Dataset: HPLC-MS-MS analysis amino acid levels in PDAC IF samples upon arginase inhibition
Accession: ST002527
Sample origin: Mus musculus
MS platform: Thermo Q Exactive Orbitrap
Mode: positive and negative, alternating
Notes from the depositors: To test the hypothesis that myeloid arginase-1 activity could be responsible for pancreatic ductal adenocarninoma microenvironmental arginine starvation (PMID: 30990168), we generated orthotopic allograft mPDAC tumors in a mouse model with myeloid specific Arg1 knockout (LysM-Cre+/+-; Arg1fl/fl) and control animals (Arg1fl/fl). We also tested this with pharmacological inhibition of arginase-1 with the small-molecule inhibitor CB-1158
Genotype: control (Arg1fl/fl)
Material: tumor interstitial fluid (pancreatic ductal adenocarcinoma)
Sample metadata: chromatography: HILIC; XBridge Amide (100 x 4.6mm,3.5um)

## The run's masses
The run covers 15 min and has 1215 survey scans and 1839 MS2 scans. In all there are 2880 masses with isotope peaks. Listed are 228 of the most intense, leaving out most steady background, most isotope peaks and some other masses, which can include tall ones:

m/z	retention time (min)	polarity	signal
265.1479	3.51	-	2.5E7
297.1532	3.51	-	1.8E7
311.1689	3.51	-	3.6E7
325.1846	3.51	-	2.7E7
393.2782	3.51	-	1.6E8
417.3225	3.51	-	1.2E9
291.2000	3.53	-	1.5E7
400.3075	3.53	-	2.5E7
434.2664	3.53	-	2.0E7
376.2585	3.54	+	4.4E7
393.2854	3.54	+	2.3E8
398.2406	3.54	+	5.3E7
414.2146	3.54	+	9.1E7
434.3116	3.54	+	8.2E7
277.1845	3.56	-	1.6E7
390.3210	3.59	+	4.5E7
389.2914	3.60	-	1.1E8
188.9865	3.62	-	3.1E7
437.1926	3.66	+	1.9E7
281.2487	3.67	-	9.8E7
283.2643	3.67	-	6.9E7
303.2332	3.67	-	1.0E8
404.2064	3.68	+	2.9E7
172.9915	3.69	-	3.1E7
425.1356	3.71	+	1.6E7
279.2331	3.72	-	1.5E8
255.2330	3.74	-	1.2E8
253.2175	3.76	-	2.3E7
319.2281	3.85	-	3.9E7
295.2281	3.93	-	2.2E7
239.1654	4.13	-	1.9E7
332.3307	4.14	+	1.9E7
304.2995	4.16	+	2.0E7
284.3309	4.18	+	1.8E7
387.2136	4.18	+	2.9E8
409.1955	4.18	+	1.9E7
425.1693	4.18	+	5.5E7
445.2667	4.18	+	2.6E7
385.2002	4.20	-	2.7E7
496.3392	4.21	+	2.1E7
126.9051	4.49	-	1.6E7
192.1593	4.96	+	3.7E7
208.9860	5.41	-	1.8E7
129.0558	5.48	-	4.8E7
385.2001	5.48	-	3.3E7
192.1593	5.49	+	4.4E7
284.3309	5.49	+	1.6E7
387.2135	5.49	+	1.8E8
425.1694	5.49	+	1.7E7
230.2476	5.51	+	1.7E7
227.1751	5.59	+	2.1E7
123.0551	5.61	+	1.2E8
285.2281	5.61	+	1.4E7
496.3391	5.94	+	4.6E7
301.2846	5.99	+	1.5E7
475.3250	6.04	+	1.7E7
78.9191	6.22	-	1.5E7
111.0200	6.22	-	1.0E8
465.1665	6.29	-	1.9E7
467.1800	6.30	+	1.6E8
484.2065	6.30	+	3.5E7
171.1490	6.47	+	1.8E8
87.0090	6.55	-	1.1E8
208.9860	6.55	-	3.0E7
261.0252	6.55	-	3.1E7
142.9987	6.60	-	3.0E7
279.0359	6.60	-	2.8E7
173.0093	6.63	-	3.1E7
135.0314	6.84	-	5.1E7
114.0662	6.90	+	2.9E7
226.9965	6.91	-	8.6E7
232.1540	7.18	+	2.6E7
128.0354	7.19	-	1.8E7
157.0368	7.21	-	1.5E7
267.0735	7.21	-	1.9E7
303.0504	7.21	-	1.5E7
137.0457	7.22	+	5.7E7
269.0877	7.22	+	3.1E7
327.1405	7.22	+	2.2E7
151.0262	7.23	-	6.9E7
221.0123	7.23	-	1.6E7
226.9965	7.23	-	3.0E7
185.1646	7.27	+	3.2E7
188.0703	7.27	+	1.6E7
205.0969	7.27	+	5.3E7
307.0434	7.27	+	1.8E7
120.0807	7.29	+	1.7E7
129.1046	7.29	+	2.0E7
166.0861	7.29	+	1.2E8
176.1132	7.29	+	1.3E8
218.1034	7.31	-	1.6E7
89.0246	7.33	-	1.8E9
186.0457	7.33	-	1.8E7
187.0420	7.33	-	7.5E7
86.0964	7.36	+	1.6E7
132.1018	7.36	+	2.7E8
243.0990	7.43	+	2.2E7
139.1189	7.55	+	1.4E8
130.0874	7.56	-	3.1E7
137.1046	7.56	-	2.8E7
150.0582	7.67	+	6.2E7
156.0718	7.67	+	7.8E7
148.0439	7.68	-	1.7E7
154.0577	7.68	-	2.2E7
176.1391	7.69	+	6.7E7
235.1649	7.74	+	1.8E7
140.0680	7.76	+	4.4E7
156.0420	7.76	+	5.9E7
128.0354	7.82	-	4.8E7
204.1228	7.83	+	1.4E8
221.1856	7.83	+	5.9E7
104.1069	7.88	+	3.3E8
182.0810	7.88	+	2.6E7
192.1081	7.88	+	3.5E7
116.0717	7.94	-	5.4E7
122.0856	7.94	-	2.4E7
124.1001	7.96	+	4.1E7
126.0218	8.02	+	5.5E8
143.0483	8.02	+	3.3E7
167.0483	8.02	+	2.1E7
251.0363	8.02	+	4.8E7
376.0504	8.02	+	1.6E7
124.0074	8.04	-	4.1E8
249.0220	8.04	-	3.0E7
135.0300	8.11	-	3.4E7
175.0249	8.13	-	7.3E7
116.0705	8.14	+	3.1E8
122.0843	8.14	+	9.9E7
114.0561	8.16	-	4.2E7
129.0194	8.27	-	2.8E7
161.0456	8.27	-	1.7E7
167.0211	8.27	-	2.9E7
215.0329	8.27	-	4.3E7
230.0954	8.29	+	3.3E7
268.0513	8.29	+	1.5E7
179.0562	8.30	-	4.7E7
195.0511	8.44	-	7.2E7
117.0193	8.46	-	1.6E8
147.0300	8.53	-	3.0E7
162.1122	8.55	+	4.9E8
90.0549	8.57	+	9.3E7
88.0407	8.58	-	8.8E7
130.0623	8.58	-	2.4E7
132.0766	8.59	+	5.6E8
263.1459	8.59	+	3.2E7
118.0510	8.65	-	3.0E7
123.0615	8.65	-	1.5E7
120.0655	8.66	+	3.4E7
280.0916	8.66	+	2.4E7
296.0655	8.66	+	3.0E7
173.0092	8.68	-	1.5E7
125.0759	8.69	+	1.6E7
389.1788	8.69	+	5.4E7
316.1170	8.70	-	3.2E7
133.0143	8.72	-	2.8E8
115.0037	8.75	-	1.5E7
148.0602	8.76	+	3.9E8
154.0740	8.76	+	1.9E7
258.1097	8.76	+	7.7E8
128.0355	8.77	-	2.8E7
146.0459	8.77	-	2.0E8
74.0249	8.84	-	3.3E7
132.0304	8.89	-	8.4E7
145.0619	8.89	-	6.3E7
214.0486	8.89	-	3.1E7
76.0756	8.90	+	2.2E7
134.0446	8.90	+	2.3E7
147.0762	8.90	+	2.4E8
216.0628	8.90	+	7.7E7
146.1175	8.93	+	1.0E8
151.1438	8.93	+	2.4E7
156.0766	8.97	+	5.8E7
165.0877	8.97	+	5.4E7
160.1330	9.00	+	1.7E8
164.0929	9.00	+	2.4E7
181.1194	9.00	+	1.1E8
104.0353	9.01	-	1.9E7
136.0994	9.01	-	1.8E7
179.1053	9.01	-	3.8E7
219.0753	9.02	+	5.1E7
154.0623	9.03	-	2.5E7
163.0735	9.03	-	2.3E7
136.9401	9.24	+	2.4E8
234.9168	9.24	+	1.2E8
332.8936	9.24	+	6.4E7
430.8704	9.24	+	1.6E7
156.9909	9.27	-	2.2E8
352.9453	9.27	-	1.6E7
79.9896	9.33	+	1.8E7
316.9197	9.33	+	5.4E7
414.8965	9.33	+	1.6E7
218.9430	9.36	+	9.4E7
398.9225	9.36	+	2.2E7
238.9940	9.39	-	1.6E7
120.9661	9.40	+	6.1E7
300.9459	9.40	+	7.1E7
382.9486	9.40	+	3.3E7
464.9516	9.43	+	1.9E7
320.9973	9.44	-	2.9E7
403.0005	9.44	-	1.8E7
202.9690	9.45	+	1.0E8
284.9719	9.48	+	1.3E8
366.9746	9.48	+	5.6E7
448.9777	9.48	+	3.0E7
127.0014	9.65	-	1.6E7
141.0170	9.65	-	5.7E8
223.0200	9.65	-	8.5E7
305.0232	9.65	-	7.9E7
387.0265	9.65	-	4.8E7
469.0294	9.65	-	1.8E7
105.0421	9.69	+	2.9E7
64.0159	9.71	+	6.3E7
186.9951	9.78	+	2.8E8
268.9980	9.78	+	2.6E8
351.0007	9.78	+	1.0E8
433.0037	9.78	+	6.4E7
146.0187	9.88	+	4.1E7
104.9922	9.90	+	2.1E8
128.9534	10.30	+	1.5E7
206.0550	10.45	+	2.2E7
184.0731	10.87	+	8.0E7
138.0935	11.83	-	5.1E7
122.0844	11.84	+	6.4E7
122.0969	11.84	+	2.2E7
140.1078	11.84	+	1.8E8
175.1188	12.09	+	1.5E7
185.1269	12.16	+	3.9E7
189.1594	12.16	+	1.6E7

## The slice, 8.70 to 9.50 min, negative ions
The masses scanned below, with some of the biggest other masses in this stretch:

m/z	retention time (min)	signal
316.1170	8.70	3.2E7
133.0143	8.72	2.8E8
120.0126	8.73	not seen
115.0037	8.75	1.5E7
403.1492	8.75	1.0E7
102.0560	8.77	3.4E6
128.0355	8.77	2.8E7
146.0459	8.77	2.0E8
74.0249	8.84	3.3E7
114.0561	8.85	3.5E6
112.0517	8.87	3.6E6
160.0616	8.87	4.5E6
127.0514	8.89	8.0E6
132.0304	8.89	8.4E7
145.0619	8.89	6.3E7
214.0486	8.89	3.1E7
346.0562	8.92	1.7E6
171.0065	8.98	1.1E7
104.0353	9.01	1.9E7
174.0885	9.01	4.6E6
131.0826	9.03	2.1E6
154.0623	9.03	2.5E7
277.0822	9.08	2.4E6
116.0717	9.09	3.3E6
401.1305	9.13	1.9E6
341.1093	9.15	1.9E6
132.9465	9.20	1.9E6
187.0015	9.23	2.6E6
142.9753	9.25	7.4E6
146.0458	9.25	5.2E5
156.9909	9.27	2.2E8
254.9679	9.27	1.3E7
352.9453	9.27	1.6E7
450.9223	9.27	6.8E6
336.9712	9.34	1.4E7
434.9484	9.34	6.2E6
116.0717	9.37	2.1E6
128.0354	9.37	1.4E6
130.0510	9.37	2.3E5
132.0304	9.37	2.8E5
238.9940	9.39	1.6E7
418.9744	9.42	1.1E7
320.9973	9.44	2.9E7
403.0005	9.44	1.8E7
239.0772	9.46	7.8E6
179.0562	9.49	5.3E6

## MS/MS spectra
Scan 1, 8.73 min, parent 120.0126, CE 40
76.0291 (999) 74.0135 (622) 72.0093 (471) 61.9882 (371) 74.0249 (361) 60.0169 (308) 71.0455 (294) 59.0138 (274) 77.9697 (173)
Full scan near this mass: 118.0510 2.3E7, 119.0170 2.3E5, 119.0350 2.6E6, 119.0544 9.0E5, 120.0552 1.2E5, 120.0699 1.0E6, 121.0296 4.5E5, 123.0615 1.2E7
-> The ion is C3H6NO2S-.

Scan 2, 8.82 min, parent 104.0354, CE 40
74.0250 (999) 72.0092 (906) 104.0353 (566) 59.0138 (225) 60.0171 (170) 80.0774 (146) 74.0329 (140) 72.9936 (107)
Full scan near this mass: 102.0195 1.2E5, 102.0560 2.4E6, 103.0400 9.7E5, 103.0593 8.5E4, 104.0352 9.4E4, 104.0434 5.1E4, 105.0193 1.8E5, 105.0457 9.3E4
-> Ranked ion formulas (unconfirmed): C3H6NO3- 0.79. Top candidate: [M-H]- of C3H7NO3. Assuming C3H6NO3-: peaks explained: 74.0250 C2H4NO2-, 72.9936 C2HO3-, 72.0092 C2H2NO2-, 59.0138 C2H3O2-. Neutral losses: CH2O to 74.0250, CH5N to 72.9936, CH4O to 72.0092, CH3NO to 59.0138.

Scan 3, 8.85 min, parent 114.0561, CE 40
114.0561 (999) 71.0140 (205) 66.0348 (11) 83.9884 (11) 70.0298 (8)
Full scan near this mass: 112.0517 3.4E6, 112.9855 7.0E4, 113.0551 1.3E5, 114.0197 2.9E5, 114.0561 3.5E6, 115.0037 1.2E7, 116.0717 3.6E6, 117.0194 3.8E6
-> Ion C5H8NO2-, likely [M-H]- of C5H9NO2; structure open. (p = 0.89).
Peak assignments:
- 114.0561 C5H8NO2- precursor
- 71.0140 C3H3O2- (C2H5N lost)
- 70.0298 C3H4NO- (C2H4O lost)
- 66.0348 C4H4N- (CH4O2 lost)

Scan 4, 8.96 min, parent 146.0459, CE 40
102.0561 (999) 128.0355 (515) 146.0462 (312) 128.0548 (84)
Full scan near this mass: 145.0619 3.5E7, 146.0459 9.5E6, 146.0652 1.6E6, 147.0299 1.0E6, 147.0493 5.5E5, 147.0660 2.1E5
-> [M-H]- of C5H9NO4, probably glutamic acid, NC(CCC(=O)O)C(=O)O. A better scan would help confirm this. (p = 0.80).
Peak assignments:
- 146.0462 C5H8NO4- precursor
- 128.0355 C5H6NO3- (H2O lost)
- 102.0561 C4H8NO2- (CO2 lost)
Chance of each structure for C5H9NO4 [M-H]-:
- glutamic acid, NC(CCC(=O)O)C(=O)O: 80%
- not listed: 20%

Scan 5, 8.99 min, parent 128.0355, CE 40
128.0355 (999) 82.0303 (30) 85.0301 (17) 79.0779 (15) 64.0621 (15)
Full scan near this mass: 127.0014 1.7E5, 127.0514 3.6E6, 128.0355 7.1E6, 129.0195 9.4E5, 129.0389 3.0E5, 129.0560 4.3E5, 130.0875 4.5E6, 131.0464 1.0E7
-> Appears at about the same time as scan 4, whose fragments include this mass, so it may be a piece formed before the scan. Going by this scan only: The ion is C5H6NO3-. (p = 0.92).
Peak assignments:
- 128.0355 C5H6NO3- precursor
- 85.0301 C4H5O2- (HNCO lost)
- 82.0303 C4H4NO- (CH2O2 lost)

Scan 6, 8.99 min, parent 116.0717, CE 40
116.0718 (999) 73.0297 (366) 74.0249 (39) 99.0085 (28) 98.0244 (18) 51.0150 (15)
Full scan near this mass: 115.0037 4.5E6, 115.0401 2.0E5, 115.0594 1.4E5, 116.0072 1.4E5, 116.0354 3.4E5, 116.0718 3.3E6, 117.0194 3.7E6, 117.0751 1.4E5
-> The ion is C5H10NO2-. (p = 1.00). Likely class: Carboxylic acids and derivatives.
Peak assignments:
- 116.0718 C5H10NO2- precursor
- 74.0249 C2H4NO2- (C3H6 lost)
- 73.0297 C3H5O2- (C2H5N lost)

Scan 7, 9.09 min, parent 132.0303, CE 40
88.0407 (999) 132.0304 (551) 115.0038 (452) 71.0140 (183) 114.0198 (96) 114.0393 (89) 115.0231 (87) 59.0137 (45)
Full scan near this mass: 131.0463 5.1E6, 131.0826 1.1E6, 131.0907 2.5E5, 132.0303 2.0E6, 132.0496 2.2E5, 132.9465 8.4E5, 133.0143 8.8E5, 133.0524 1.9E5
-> The ion is C4H6NO4-. (p = 1.00). Likely class: Carboxylic acids and derivatives.
Peak assignments:
- 132.0304 C4H6NO4- precursor
- 115.0038 C4H3O4- (NH3 lost)
- 114.0198 C4H4NO3- (H2O lost)
- 88.0407 C3H6NO2- (CO2 lost)
- 71.0140 C3H3O2- (CH3NO2 lost)
- 59.0137 C2H3O2- (C2H3NO2 lost)

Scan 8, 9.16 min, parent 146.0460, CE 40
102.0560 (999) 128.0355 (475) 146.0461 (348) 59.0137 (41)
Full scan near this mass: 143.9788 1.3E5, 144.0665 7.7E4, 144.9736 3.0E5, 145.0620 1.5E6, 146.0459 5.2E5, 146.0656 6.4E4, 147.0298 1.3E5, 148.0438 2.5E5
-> C5H9NO4, seen as [M-H]-; assigned to glutamic acid, NC(CCC(=O)O)C(=O)O. (p = 0.95). Likely class: Carboxylic acids and derivatives.
Peak assignments:
- 146.0461 C5H8NO4- precursor
- 128.0355 C5H6NO3- (H2O lost)
- 102.0560 C4H8NO2- (CO2 lost)
- 59.0137 C2H3O2- acetate or sugar cross-ring ion
Chance of each structure for C5H9NO4 [M-H]-:
- glutamic acid, NC(CCC(=O)O)C(=O)O: 95%
- not listed: 5%

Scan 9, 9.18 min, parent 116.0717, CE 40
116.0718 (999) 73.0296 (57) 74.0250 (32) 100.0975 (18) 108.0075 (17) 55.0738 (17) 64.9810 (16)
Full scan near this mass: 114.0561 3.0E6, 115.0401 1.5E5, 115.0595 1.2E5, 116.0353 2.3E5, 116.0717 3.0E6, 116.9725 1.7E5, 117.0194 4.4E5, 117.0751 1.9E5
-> Best ion formula, uncertain: C5H10NO2-. (p = 0.83).
Peak assignments:
- 116.0718 C5H10NO2- precursor
- 74.0250 C2H4NO2- (C3H6 lost)
- 73.0296 C3H5O2- (C2H5N lost)

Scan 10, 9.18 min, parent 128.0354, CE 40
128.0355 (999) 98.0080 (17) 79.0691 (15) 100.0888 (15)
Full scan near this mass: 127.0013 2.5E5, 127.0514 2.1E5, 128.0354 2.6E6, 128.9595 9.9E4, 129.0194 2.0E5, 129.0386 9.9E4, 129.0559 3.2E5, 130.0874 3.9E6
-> This mass peaks at the same time as that of scan 4, whose fragments include this mass, so it may be a piece formed before the scan. Going by this scan only: Best ion formula, uncertain: C5H6NO3-. A better scan would help confirm this.

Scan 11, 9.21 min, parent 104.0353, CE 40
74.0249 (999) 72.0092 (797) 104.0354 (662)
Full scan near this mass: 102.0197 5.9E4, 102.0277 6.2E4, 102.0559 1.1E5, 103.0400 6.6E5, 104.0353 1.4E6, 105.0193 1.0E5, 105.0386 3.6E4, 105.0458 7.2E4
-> Ion C3H6NO3-, likely [M-H]- of C3H7NO3; structure open. (p = 0.98).
Peak assignments:
- 104.0354 C3H6NO3- precursor
- 74.0249 C2H4NO2- (CH2O lost)
- 72.0092 C2H2NO2- (CH4O lost)
Chance of each structure for C3H7NO3 [M-H]-:
- SERINE, NC(CO)C(=O)O: 48%
- 2,3-dihydroxypropanamide, NC(=O)C(O)CO: 12%
- not listed: 40%

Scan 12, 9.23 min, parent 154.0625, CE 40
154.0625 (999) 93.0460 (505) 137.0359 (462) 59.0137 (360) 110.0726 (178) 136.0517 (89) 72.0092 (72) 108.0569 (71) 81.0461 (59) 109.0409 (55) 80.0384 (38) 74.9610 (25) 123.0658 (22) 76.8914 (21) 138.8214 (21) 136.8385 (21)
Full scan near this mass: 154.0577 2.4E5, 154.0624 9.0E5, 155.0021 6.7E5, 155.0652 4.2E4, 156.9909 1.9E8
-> C6H9N3O2, seen as [M-H]-. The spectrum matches histidine, NC(Cc1cnc[nH]1)C(=O)O (MSI level 2). Compound class: Organic acids and derivatives > Carboxylic acids and derivatives.
Peak assignments:
- 154.0625 C6H8N3O2- precursor
- 137.0359 C6H5N2O2- (NH3 lost)
- 136.0517 C6H6N3O- (H2O lost)
- 110.0726 C5H8N3- (CO2 lost)
- 109.0409 C5H5N2O- (CH3NO lost)
- 108.0569 C5H6N3- (CH2O2 lost)
- 93.0460 C5H5N2- (CH3NO2 lost)
- 81.0461 C4H5N2- (piece *Cc1cnc[nH]1)
- 72.0092 C2H2NO2- (C4H6N2 lost)

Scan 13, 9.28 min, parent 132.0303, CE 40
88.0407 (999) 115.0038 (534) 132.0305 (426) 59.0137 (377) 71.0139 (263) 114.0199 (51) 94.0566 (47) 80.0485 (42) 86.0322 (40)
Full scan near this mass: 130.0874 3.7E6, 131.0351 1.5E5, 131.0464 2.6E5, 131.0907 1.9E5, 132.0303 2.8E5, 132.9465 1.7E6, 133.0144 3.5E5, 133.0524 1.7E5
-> The ion is C4H6NO4-. (p = 1.00). Likely class: Carboxylic acids and derivatives.
Peak assignments:
- 132.0305 C4H6NO4- precursor
- 115.0038 C4H3O4- (NH3 lost)
- 114.0199 C4H4NO3- (H2O lost)
- 88.0407 C3H6NO2- (CO2 lost)
- 71.0139 C3H3O2- (CH3NO2 lost)
- 59.0137 C2H3O2- (C2H3NO2 lost)

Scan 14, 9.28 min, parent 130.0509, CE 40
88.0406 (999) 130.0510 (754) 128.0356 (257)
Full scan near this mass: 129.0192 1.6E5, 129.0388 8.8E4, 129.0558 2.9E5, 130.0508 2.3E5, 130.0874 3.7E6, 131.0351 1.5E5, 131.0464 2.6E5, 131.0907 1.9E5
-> The ion is C5H8NO3-. (p = 1.00). Likely class: Carboxylic acids and derivatives.
Peak assignments:
- 130.0510 C5H8NO3- precursor
- 88.0406 C3H6NO2- (C2H2O lost)

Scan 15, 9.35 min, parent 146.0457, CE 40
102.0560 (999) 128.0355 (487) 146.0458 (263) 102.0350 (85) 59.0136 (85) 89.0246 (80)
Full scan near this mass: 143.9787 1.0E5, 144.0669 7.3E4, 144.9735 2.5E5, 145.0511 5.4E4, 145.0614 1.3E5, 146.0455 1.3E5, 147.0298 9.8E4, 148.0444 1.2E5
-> [M-H]- of C5H9NO4, probably glutamic acid, NC(CCC(=O)O)C(=O)O. (p = 0.86). Likely class: Carboxylic acids and derivatives.
Peak assignments:
- 146.0458 C5H8NO4- precursor
- 128.0355 C5H6NO3- (H2O lost)
- 102.0560 C4H8NO2- (CO2 lost)
- 89.0246 C3H5O3- (C2H3NO lost)
- 59.0136 C2H3O2- acetate or sugar cross-ring ion
Chance of each structure for C5H9NO4 [M-H]-:
- glutamic acid, NC(CCC(=O)O)C(=O)O: 86%
- not listed: 14%

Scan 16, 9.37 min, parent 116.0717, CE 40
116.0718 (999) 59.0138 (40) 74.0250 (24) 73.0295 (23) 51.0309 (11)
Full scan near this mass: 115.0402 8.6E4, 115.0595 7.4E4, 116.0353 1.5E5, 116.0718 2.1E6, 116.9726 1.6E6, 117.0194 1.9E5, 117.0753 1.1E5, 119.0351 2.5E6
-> The ion is C5H10NO2-. (p = 1.00). Likely class: Carboxylic acids and derivatives.
Peak assignments:
- 116.0718 C5H10NO2- precursor
- 74.0250 C2H4NO2- (C3H6 lost)
- 73.0295 C3H5O2- (C2H5N lost)
- 59.0138 C2H3O2- (C3H7N lost)

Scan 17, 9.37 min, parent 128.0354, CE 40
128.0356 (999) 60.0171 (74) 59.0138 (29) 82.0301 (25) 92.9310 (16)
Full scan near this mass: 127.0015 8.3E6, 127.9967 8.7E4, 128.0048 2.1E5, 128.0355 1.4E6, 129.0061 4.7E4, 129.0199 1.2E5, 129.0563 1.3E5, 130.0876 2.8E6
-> Best ion formula, uncertain: C5H6NO3-.

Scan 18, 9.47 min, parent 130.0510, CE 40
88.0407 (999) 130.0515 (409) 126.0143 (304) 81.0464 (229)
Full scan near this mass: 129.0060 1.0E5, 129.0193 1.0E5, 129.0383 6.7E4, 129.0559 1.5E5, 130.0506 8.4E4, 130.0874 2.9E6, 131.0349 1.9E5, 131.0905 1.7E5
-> The ion is C5H8NO3-. (p = 0.92).
Peak assignments:
- 130.0515 C5H8NO3- precursor
- 88.0407 C3H6NO2- (C2H2O lost)

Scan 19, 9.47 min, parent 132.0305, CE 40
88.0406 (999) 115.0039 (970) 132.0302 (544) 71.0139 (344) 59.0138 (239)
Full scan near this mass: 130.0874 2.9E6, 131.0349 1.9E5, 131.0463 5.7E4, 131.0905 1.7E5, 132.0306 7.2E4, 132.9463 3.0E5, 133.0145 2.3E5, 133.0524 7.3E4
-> The ion is C4H6NO4-. (p = 1.00). Likely class: Carboxylic acids and derivatives.
Peak assignments:
- 132.0302 C4H6NO4- precursor
- 115.0039 C4H3O4- (NH3 lost)
- 88.0406 C3H6NO2- (CO2 lost)
- 71.0139 C3H3O2- (CH3NO2 lost)
- 59.0138 C2H3O2- (C2H3NO2 lost)

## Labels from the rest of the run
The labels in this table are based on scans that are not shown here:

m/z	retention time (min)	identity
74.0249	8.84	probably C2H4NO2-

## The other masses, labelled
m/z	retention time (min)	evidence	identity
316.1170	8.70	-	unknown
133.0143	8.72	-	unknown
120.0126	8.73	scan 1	probably C3H6NO2S- (not in the survey scan, so doubtful)
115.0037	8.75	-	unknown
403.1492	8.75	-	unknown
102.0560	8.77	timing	probably an in-source fragment of the molecule that gives 146.0459 (likely glutamic acid)
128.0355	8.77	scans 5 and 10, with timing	C5H6NO3-, probably an in-source fragment of the molecule that gives 146.0459 (likely glutamic acid)
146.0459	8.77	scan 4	likely glutamic acid, C5H9NO4 [M-H]-
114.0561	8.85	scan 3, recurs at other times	probably C5H9NO2 [M-H]- (perhaps background, or a peak's tail)
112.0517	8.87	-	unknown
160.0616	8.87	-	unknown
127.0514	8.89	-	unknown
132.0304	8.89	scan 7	C4H6NO4-
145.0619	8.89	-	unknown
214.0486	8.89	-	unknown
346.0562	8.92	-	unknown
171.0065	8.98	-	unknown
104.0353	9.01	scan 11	probably C3H7NO3 [M-H]-
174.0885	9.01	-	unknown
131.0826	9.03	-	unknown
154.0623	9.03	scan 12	putatively histidine, C6H9N3O2 [M-H]-
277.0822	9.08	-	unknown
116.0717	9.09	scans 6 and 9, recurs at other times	C5H10NO2- (perhaps background, or a peak's tail)
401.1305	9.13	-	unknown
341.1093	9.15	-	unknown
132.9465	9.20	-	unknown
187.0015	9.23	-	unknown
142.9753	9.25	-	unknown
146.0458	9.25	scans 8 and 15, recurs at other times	glutamic acid, C5H9NO4 [M-H]- (perhaps background, or a peak's tail)
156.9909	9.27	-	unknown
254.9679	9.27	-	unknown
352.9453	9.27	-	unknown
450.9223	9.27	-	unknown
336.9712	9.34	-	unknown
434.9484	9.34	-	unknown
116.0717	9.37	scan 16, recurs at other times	C5H10NO2- (perhaps background, or a peak's tail)
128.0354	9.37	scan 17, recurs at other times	tentatively C5H6NO3- (perhaps background, or a peak's tail)
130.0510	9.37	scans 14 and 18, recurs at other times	C5H8NO3- (perhaps background, or a peak's tail)
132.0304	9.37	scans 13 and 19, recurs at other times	C4H6NO4- (perhaps background, or a peak's tail)
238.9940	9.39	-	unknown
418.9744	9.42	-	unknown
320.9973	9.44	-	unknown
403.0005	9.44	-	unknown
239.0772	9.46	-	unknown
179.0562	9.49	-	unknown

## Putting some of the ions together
- At 8.77 min, 3 masses probably come from one molecule, likely glutamic acid (C5H9NO4): 146.0459 [M-H]-, 102.0560 fragment and 128.0355 fragment.